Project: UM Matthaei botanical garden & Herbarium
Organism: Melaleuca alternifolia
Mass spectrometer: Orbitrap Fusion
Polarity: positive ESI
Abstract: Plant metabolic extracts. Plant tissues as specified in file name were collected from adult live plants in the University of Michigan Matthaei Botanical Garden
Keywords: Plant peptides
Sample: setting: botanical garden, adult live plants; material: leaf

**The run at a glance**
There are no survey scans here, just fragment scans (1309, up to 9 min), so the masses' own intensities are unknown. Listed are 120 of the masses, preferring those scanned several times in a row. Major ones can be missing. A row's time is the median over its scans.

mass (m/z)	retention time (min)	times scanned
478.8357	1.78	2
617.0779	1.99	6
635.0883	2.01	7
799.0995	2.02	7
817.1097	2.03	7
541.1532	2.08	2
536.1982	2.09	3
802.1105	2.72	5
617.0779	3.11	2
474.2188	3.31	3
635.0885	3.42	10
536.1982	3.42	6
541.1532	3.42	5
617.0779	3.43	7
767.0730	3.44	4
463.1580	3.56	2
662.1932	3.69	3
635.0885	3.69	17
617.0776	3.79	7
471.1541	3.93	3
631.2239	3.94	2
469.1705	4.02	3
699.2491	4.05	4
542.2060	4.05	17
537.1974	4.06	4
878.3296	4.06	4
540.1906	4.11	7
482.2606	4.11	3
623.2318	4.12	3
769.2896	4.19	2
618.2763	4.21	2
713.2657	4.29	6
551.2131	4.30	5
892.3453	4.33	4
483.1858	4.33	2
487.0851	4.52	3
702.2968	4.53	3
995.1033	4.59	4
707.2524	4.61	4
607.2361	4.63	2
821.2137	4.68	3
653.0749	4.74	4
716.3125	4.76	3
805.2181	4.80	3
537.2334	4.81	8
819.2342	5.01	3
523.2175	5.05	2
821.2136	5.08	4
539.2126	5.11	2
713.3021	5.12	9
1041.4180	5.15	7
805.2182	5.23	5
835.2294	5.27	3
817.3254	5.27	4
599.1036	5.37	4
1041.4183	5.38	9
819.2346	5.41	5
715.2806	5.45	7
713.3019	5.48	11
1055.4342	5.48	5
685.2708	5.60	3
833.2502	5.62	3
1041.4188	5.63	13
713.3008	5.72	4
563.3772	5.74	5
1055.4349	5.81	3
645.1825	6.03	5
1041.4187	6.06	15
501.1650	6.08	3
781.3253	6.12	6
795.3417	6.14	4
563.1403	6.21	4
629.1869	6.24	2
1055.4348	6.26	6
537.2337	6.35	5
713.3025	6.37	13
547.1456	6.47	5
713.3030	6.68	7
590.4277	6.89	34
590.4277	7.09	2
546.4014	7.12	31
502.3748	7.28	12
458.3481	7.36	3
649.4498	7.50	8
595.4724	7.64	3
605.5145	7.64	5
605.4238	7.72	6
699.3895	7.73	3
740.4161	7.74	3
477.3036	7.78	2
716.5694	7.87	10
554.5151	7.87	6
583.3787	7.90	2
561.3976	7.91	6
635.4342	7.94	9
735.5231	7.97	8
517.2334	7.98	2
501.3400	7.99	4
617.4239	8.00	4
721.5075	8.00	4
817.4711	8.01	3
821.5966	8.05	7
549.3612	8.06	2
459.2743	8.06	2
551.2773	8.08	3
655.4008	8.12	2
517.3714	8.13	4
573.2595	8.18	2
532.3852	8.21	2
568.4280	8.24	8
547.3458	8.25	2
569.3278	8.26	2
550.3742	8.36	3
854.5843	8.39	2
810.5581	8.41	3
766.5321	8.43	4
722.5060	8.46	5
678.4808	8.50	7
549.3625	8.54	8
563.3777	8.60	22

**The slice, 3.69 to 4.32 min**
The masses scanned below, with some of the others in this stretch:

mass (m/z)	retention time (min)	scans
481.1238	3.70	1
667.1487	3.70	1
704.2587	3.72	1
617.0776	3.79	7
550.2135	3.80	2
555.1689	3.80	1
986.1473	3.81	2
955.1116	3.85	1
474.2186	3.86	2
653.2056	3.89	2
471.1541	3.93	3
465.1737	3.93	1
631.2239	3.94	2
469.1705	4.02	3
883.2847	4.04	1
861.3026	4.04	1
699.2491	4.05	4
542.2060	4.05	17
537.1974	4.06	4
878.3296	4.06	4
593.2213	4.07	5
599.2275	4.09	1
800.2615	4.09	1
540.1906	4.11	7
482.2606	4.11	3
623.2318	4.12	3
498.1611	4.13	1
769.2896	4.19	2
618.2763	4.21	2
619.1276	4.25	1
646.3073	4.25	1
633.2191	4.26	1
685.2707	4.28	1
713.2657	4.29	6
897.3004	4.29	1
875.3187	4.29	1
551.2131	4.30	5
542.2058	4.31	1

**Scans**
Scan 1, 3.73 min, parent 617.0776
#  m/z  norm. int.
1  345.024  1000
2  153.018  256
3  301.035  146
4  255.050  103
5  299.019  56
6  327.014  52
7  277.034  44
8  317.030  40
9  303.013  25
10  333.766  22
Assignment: Ion C27H21O17+, likely [M+H]+ of C27H20O17; structure open. Estimated probability 0.74. Likely class: Tannins.
Peak formulas, by exact mass:
- 153.018: C7H5O4+
- 255.050: C11H11O7+
- 277.034: C13H9O7+
- 301.035: C15H9O7+
- 317.030: C15H9O8+
- 345.024: C16H9O9+

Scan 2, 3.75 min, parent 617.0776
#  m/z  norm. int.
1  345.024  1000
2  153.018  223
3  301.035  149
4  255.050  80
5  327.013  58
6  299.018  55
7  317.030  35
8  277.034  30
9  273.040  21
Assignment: Ion formula C27H21O17+; adduct and structure open. Estimated probability 0.99. Likely class: Tannins.
Peak formulas, by exact mass:
- 153.018: C7H5O4+
- 255.050: C11H11O7+
- 301.035: C15H9O7+
- 345.024: C16H9O9+

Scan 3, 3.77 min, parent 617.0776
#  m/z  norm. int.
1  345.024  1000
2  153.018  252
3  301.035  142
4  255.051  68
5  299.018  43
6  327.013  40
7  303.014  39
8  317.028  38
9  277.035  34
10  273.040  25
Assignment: Ion C27H21O17+, likely [M+H]+ of C27H20O17; structure open. Estimated probability 0.74. Likely class: Tannins.
Peak formulas, by exact mass:
- 153.018: C7H5O4+
- 255.051: C11H11O7+
- 301.035: C15H9O7+
- 345.024: C16H9O9+

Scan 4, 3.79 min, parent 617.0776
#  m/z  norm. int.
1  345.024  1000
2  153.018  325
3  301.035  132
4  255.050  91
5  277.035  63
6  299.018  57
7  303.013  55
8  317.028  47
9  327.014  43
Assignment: Ion C27H21O17+, likely [M+H]+ of C27H20O17; structure open. Estimated probability 0.74. Likely class: Tannins.
Peak formulas, by exact mass:
- 153.018: C7H5O4+
- 255.050: C11H11O7+
- 277.035: C13H9O7+
- 301.035: C15H9O7+
- 317.028: C15H9O8+
- 345.024: C16H9O9+

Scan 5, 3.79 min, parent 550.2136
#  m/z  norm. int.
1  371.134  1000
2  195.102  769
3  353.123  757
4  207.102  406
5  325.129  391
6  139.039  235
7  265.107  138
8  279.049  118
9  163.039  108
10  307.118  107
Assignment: Ion C23H36NO14+, likely [M+NH4]+ of C23H32O14; structure open. Estimated probability 0.93.
Peak formulas, by exact mass:
- 139.039: C7H7O3+
- 163.039: C9H7O3+
- 195.102: C11H15O3+
- 207.102: C12H15O3+
- 265.107: C14H17O5+
- 279.049: C13H11O7+
- 307.118: C16H19O6+
- 325.129: C16H21O7+
- 353.123: C17H21O8+
- 371.134: C17H23O9+

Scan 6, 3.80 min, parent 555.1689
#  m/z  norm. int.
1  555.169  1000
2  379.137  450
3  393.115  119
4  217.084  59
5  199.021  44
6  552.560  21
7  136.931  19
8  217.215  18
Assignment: Elutes with scan 5, and the two masses fit one molecule, C23H32O14, as [M+NH4]+ there and [M+Na]+ here. So this ion is probably C23H32NaO14+.
Peak formulas, by exact mass:
- 199.021: C6H8NaO6+
- 217.084: C11H14NaO3+
- 379.137: C17H24NaO8+
- 393.115: C17H22NaO9+
- 555.169: precursor

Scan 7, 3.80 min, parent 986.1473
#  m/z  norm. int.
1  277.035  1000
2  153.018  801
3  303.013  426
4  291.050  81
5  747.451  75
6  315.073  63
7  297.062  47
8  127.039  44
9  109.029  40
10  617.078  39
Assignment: Ion C42H36NO27+, likely [M+NH4]+ of C42H32O27; structure open. Estimated probability 0.92. Likely class: Tannins.
Chance of each structure for C42H32O27 [M+NH4]+:
- COC(=O)c1cc(O)c(O)c(O)c1Oc1cc(C(=O)OC2OC3COC(=O)c4cc(O)c(O)c(O)c4-c4c(cc(O)c(O)c4O)C(=O)OC3C(OC(=O)c3cc(O)c(O)c(O)c3)C2O)cc(O)c1O (in silico) (9%)
- COC(=O)CC1C(=O)OC2C3COC(=O)c4cc(O)c(O)c(O)c4-c4c(cc(O)c(O)c4O)C(=O)OC2C(OC(=O)c2cc(O)c(O)c4c2C1C(O)C(=O)O4)C(OC(=O)c1cc(O)c(O)c(O)c1)O3 (5%)
- COC1OC2COC(=O)c3cc(O)c(O)c(O)c3-c3c(cc(O)c(O)c3O)C(=O)OC2C(OC(=O)c2cc(O)c(O)c(O)c2)C1OC(=O)c1cc(O)c(O)c(O)c1Oc1cc(C(=O)O)cc(O)c1O (4%)
- other (82%)
Peak formulas, by exact mass:
- 127.039: C6H7O3+
- 153.018: C7H5O4+
- 277.035: C13H9O7+
- 291.050: C14H11O7+
- 297.062: C13H13O8+
- 315.073: C13H15O9+

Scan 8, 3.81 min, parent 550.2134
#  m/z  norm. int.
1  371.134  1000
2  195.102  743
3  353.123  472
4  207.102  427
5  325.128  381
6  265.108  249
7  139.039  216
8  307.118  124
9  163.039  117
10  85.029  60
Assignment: Ion C23H36NO14+, likely [M+NH4]+ of C23H32O14; structure open. Estimated probability 0.93.
Peak formulas, by exact mass:
- 85.029: C4H5O2+
- 139.039: C7H7O3+
- 163.039: C9H7O3+
- 195.102: C11H15O3+
- 207.102: C12H15O3+
- 265.108: C14H17O5+
- 307.118: C16H19O6+
- 325.128: C16H21O7+
- 353.123: C17H21O8+
- 371.134: C17H23O9+

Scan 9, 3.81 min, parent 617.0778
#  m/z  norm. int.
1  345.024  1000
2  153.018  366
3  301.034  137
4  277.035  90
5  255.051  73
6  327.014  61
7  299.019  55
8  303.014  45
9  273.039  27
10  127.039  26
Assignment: Ion C27H21O17+, likely [M+H]+ of C27H20O17; structure open. Estimated probability 0.74. Likely class: Tannins.
Peak formulas, by exact mass:
- 153.018: C7H5O4+
- 255.051: C11H11O7+
- 277.035: C13H9O7+
- 301.034: C15H9O7+
- 345.024: C16H9O9+

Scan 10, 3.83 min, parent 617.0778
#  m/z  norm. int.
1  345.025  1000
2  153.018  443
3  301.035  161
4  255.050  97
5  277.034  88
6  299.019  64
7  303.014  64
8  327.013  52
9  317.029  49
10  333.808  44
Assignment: Ion C27H21O17+, likely [M+H]+ of C27H20O17; structure open. Estimated probability 0.74. Likely class: Tannins.
Peak formulas, by exact mass:
- 153.018: C7H5O4+
- 255.050: C11H11O7+
- 277.034: C13H9O7+
- 301.035: C15H9O7+
- 317.029: C15H9O8+
- 345.025: C16H9O9+

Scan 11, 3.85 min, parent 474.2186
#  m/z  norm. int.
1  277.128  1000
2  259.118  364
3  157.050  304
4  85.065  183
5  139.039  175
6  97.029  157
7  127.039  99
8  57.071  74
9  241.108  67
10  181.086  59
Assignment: Ion C18H36NO13+, likely [M+NH4]+ of C18H32O13; structure open. Estimated probability 0.97.
Peak formulas, by exact mass:
- 57.071: C4H9+
- 85.065: C5H9O+
- 97.029: C5H5O2+
- 127.039: C6H7O3+
- 139.039: C7H7O3+
- 157.050: C7H9O4+
- 181.086: C10H13O3+
- 241.108: C12H17O5+
- 259.118: C12H19O6+
- 277.128: C12H21O7+

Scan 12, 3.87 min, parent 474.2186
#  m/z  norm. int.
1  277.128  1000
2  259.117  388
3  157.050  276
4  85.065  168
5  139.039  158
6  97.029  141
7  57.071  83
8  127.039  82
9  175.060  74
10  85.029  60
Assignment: Ion C18H36NO13+, likely [M+NH4]+ of C18H32O13; structure open. Estimated probability 0.97.
Peak formulas, by exact mass:
- 57.071: C4H9+
- 85.029: C4H5O2+
- 85.065: C5H9O+
- 97.029: C5H5O2+
- 127.039: C6H7O3+
- 139.039: C7H7O3+
- 157.050: C7H9O4+
- 175.060: C7H11O5+
- 259.117: C12H19O6+
- 277.128: C12H21O7+

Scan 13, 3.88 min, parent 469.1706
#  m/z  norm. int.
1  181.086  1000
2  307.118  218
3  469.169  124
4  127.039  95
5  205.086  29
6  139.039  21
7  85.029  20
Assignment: Ion C22H29O11+, likely [M+H]+ of C22H28O11; structure open. Estimated probability 0.87.
Peak formulas, by exact mass:
- 127.039: C6H7O3+
- 181.086: C10H13O3+
- 307.118: C16H19O6+
- 469.169: precursor

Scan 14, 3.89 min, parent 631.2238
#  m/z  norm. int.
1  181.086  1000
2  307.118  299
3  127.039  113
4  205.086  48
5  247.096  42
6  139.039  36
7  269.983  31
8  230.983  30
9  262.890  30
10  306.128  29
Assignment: Best ion formula, uncertain: C28H39O16+. Estimated probability 0.73.
Peak formulas, by exact mass:
- 127.039: C6H7O3+
- 181.086: C10H13O3+
- 205.086: C12H13O3+
- 247.096: C14H15O4+
- 307.118: C16H19O6+

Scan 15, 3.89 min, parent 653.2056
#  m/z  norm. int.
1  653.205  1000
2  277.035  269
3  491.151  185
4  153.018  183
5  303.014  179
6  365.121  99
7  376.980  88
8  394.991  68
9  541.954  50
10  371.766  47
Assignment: Best ion formula, uncertain: C28H38NaO16+. A better scan would help confirm this. Estimated probability 0.72.
Peak formulas, by exact mass:
- 153.018: C7H5O4+
- 277.035: C13H9O7+
- 365.121: C16H22NaO8+
- 491.151: C22H28NaO11+
- 653.205: precursor

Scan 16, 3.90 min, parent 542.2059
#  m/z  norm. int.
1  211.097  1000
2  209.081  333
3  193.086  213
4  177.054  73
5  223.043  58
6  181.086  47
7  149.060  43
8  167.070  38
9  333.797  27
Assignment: Ion formula C19H37NNaO15+; adduct and structure open. Another ion of the same compound would help confirm this. Estimated probability 0.92.
Peak formulas, by exact mass:
- 149.060: C9H9O2+
- 177.054: C10H9O3+
- 181.086: C10H13O3+
- 193.086: C11H13O3+
- 209.081: C11H13O4+
- 211.097: C11H15O4+
- 223.043: C5H12NaO8+

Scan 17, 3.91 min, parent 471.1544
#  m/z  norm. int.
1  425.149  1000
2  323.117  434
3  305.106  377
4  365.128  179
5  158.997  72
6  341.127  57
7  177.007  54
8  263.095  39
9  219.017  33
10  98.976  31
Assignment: Mass differences fit CH2O2 to 425.149. Tentative formulas, best first: C19H27N4O8S+, score 0.15.

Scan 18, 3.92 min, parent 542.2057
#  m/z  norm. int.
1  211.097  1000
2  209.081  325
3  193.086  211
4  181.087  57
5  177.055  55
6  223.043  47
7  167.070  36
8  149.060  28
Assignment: Ion formula C19H37NNaO15+; adduct and structure open. Another ion of the same compound would help confirm this. Estimated probability 0.91.
Peak formulas, by exact mass:
- 177.055: C10H9O3+
- 181.087: C10H13O3+
- 193.086: C11H13O3+
- 209.081: C11H13O4+
- 211.097: C11H15O4+
- 223.043: C5H12NaO8+

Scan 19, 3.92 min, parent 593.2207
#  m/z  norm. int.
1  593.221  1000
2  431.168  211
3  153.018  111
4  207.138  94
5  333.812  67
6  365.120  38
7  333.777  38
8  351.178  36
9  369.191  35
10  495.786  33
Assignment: Best ion formula, uncertain: C27H38NaO13+. Estimated probability 0.81.
Peak formulas, by exact mass:
- 153.018: C7H5O4+
- 207.138: C13H19O2+
- 351.178: C17H28NaO6+
- 365.120: C16H22NaO8+
- 431.168: C21H28NaO8+
- 593.221: precursor

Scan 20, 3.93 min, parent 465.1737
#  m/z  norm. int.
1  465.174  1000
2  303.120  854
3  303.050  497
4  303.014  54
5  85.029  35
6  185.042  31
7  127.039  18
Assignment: Ion C21H30NaO10+, likely [M+Na]+ of C21H30O10; structure open. Estimated probability 0.99.
Peak formulas, by exact mass:
- 85.029: C4H5O2+
- 303.120: C15H20NaO5+
- 465.174: precursor

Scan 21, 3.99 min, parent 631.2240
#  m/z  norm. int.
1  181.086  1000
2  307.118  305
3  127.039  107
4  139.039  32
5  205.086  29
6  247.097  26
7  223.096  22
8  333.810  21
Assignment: Best ion formula, uncertain: C28H39O16+. Estimated probability 0.73.
Peak formulas, by exact mass:
- 127.039: C6H7O3+
- 181.086: C10H13O3+
- 307.118: C16H19O6+

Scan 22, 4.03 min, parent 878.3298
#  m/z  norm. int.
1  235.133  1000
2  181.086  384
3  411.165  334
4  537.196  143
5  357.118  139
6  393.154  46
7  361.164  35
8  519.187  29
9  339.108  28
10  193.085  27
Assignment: Best ion formula, uncertain: C38H56NO22+. Another ion of the same compound would help confirm this. Estimated probability 0.89.
Peak formulas, by exact mass:
- 181.086: C10H13O3+
- 235.133: C14H19O3+
- 357.118: C16H21O9+
- 393.154: C20H25O8+
- 411.165: C20H27O9+
- 537.196: C26H33O12+

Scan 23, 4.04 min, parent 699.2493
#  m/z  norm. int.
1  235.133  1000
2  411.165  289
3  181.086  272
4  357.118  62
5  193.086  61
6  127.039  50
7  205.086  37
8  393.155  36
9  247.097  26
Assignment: Best ion formula, uncertain: C32H43O17+. Estimated probability 0.81.
Peak formulas, by exact mass:
- 127.039: C6H7O3+
- 181.086: C10H13O3+
- 193.086: C11H13O3+
- 235.133: C14H19O3+
- 357.118: C16H21O9+
- 411.165: C20H27O9+

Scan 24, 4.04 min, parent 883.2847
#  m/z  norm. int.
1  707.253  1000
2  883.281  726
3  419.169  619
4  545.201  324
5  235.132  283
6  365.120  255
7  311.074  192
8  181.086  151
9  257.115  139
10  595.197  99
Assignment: Ion formula C38H52NaO22+; adduct and structure open. Estimated probability 0.91.
Peak formulas, by exact mass:
- 181.086: C10H13O3+
- 235.132: C14H19O3+
- 257.115: C14H18NaO3+
- 311.074: C12H16NaO8+
- 365.120: C16H22NaO8+
- 707.253: C32H44NaO16+
- 883.281: precursor

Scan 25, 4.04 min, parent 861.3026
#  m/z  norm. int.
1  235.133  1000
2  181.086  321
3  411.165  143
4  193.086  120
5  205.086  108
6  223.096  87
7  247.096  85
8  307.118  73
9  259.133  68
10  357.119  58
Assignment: Best ion formula, uncertain: C38H53O22+. Estimated probability 0.62.
Peak formulas, by exact mass:
- 181.086: C10H13O3+
- 193.086: C11H13O3+
- 205.086: C12H13O3+
- 223.096: C12H15O4+
- 235.133: C14H19O3+
- 247.096: C14H15O4+
- 259.133: C16H19O3+
- 307.118: C16H19O6+
- 357.119: C16H21O9+
- 411.165: C20H27O9+

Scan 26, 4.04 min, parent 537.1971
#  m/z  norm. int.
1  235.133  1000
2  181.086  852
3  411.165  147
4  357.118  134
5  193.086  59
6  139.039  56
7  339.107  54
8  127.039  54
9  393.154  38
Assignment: Best ion formula, uncertain: C26H33O12+. Estimated probability 0.77.
Peak formulas, by exact mass:
- 127.039: C6H7O3+
- 139.039: C7H7O3+
- 181.086: C10H13O3+
- 193.086: C11H13O3+
- 235.133: C14H19O3+
- 339.107: C16H19O8+
- 357.118: C16H21O9+
- 411.165: C20H27O9+

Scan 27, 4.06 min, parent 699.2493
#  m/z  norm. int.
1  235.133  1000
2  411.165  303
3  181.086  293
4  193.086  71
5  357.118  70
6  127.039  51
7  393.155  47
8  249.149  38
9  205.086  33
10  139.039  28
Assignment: Best ion formula, uncertain: C32H43O17+. Estimated probability 0.81.
Peak formulas, by exact mass:
- 127.039: C6H7O3+
- 181.086: C10H13O3+
- 193.086: C11H13O3+
- 235.133: C14H19O3+
- 357.118: C16H21O9+
- 393.155: C20H25O8+
- 411.165: C20H27O9+

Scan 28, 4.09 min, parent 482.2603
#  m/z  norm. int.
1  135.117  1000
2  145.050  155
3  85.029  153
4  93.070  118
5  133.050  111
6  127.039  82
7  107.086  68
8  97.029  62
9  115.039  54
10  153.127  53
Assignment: Ion C21H40NO11+, likely [M+NH4]+ of C21H36O11; structure open. Estimated probability 0.97. Likely class: Prenol lipids.
Peak formulas, by exact mass:
- 85.029: C4H5O2+
- 93.070: C7H9+
- 97.029: C5H5O2+
- 107.086: C8H11+
- 115.039: C5H7O3+
- 127.039: C6H7O3+
- 133.050: C5H9O4+
- 135.117: C10H15+
- 145.050: C6H9O4+
- 153.127: C10H17O+

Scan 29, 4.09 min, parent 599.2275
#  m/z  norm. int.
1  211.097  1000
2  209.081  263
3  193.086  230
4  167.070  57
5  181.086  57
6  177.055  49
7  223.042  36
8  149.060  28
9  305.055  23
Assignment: Tentative formulas, best first: C23H39N2O16+, score 0.39.

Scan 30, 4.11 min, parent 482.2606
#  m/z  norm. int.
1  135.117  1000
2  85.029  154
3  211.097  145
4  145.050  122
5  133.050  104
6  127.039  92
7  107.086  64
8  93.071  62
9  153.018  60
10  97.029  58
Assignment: Ion C21H40NO11+, likely [M+NH4]+ of C21H36O11; structure open. Estimated probability 0.95.
Peak formulas, by exact mass:
- 85.029: C4H5O2+
- 93.071: C7H9+
- 97.029: C5H5O2+
- 107.086: C8H11+
- 127.039: C6H7O3+
- 133.050: C5H9O4+
- 135.117: C10H15+
- 145.050: C6H9O4+
- 153.018: C7H5O4+
- 211.097: C11H15O4+

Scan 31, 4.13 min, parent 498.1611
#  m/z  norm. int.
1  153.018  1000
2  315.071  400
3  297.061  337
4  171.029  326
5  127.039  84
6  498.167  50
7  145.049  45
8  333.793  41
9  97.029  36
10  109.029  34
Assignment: Ion C22H28NO12+, likely [M+NH4]+ of C22H24O12; structure open. Estimated probability 0.99.
Peak formulas, by exact mass:
- 127.039: C6H7O3+
- 145.049: C6H9O4+
- 153.018: C7H5O4+
- 171.029: C7H7O5+
- 297.061: C13H13O8+
- 315.071: C13H15O9+
- 498.167: precursor

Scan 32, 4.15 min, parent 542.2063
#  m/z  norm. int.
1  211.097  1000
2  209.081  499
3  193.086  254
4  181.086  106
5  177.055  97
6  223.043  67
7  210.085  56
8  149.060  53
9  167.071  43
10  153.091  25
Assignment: Best ion formula, uncertain: C25H36NO10S+. Estimated probability 0.83.
Peak formulas, by exact mass:
- 149.060: C9H9O2+
- 167.071: C9H11O3+
- 177.055: C10H9O3+
- 181.086: C10H13O3+
- 193.086: C11H13O3+
- 209.081: C11H13O4+
- 211.097: C11H15O4+
- 223.043: C11H11O3S+

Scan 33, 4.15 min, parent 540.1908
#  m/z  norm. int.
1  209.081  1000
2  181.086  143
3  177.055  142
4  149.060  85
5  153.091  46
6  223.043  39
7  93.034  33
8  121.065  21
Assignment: Tentative formulas, best first: C21H34NO15+, score 0.63. Under C21H34NO15+: fragment formulas: 209.081 C11H13O4+, 181.086 C10H13O3+, 177.055 C10H9O3+, 153.091 C9H13O2+, 149.060 C9H9O2+.

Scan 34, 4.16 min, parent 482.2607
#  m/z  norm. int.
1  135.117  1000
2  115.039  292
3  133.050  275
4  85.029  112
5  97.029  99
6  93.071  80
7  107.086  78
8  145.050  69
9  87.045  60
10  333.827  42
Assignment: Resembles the [M+NH4]+ spectrum of a known compound (CC(O)C=CC1C(C)CC(OC2OC(COC3OCC(O)(CO)C3O)C(O)C(O)C2O)CC1(C)C, m/z 524.3065); the precursor differs by -C3H6. Ion C21H40NO11+, neutral C21H36O11. The scaffold is a hypothesis.
Peak formulas, by exact mass:
- 85.029: C4H5O2+
- 87.045: C4H7O2+
- 93.071: C7H9+
- 97.029: C5H5O2+
- 107.086: C8H11+
- 115.039: C5H7O3+
- 133.050: C5H9O4+
- 135.117: C10H15+
- 145.050: C6H9O4+

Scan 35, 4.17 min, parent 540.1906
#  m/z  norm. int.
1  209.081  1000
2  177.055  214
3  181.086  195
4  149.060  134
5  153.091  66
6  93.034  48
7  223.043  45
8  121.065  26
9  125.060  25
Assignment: Tentative formulas, best first: C21H34NO15+, score 0.52. Under C21H34NO15+: fragment formulas: 209.081 C11H13O4+, 181.086 C10H13O3+, 177.055 C10H9O3+, 153.091 C9H13O2+, 149.060 C9H9O2+, 93.034 C6H5O+.

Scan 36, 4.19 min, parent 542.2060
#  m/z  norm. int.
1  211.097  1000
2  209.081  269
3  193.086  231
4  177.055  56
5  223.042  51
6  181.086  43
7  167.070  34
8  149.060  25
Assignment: Best ion formula, uncertain: C25H36NO10S+. Estimated probability 0.83.
Peak formulas, by exact mass:
- 177.055: C10H9O3+
- 181.086: C10H13O3+
- 193.086: C11H13O3+
- 209.081: C11H13O4+
- 211.097: C11H15O4+
- 223.042: C11H11O3S+

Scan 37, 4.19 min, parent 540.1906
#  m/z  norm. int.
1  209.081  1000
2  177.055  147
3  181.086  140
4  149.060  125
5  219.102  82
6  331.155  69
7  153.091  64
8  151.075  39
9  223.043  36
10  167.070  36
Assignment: Best ion formula, uncertain: C24H31N2O12+. The selected precursor is its M+1 isotope peak. Estimated probability 0.63.

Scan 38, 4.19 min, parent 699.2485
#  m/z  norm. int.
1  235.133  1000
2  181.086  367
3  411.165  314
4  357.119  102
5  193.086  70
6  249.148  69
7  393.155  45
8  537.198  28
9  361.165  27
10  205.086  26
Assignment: Best ion formula, uncertain: C32H43O17+. Estimated probability 0.81.
Peak formulas, by exact mass:
- 181.086: C10H13O3+
- 193.086: C11H13O3+
- 235.133: C14H19O3+
- 249.148: C15H21O3+
- 357.119: C16H21O9+
- 393.155: C20H25O8+
- 411.165: C20H27O9+

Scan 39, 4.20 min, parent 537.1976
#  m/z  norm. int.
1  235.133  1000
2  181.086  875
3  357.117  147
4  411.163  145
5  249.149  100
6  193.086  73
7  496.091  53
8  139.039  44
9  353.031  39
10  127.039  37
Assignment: Best ion formula, uncertain: C26H33O12+. Estimated probability 0.77.
Peak formulas, by exact mass:
- 139.039: C7H7O3+
- 181.086: C10H13O3+
- 193.086: C11H13O3+
- 235.133: C14H19O3+
- 249.149: C15H21O3+
- 357.117: C16H21O9+

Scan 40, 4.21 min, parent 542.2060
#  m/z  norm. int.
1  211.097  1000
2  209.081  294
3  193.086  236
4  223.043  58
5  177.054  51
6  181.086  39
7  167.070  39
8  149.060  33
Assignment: Best ion formula, uncertain: C25H36NO10S+. Estimated probability 0.81.
Peak formulas, by exact mass:
- 177.054: C10H9O3+
- 193.086: C11H13O3+
- 209.081: C11H13O4+
- 211.097: C11H15O4+
- 223.043: C11H11O3S+

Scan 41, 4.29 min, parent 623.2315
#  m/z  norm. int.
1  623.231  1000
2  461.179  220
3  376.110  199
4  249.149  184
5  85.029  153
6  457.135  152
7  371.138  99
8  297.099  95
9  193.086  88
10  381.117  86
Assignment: Best ion formula, uncertain: C28H40NaO14+. A better scan would help confirm this. Estimated probability 0.77.
Peak formulas, by exact mass:
- 85.029: C4H5O2+
- 193.086: C11H13O3+
- 249.149: C15H21O3+
- 457.135: C20H25O12+
- 461.179: C22H30NaO9+
- 623.231: precursor

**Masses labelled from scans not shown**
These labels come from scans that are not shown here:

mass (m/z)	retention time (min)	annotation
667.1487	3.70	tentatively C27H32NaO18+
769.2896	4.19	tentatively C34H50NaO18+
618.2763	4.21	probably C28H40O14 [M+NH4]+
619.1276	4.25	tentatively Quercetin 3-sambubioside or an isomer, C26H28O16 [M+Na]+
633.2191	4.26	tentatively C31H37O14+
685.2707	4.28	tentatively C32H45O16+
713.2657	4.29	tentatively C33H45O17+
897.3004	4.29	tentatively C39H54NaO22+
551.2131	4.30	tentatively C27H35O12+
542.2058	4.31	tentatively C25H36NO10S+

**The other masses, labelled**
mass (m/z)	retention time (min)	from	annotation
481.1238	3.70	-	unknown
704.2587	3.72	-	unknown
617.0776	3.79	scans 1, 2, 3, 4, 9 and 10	probably C27H20O17 [M+H]+
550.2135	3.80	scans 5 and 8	probably C23H32O14 [M+NH4]+
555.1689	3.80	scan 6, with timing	probably [M+Na]+ of the molecule that gives 550.2135 (C23H32O14)
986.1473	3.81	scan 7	probably C42H32O27 [M+NH4]+
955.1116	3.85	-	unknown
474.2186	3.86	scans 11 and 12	probably C18H32O13 [M+NH4]+
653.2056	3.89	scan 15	tentatively C28H38NaO16+
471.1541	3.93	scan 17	unknown
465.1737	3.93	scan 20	probably C21H30O10 [M+Na]+
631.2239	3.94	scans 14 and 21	tentatively C28H39O16+
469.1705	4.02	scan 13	probably C22H28O11 [M+H]+
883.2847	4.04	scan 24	C38H52NaO22+
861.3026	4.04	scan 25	tentatively C38H53O22+
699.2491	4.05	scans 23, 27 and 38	tentatively C32H43O17+
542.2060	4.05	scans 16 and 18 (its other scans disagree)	probably C19H37NNaO15+
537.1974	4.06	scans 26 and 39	tentatively C26H33O12+
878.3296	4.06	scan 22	tentatively C38H56NO22+
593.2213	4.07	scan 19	tentatively C27H38NaO13+
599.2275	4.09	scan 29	unknown
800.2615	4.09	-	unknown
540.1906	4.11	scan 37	perhaps an isotope peak of C24H31N2O12+
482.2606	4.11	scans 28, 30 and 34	probably C21H36O11 [M+NH4]+
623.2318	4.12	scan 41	tentatively C28H40NaO14+
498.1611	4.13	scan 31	probably C22H24O12 [M+NH4]+
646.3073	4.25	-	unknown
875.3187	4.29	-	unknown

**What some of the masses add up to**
- At 3.80 min, 2 masses probably come from one molecule, C23H32O14: 550.2135 [M+NH4]+ and 555.1689 [M+Na]+.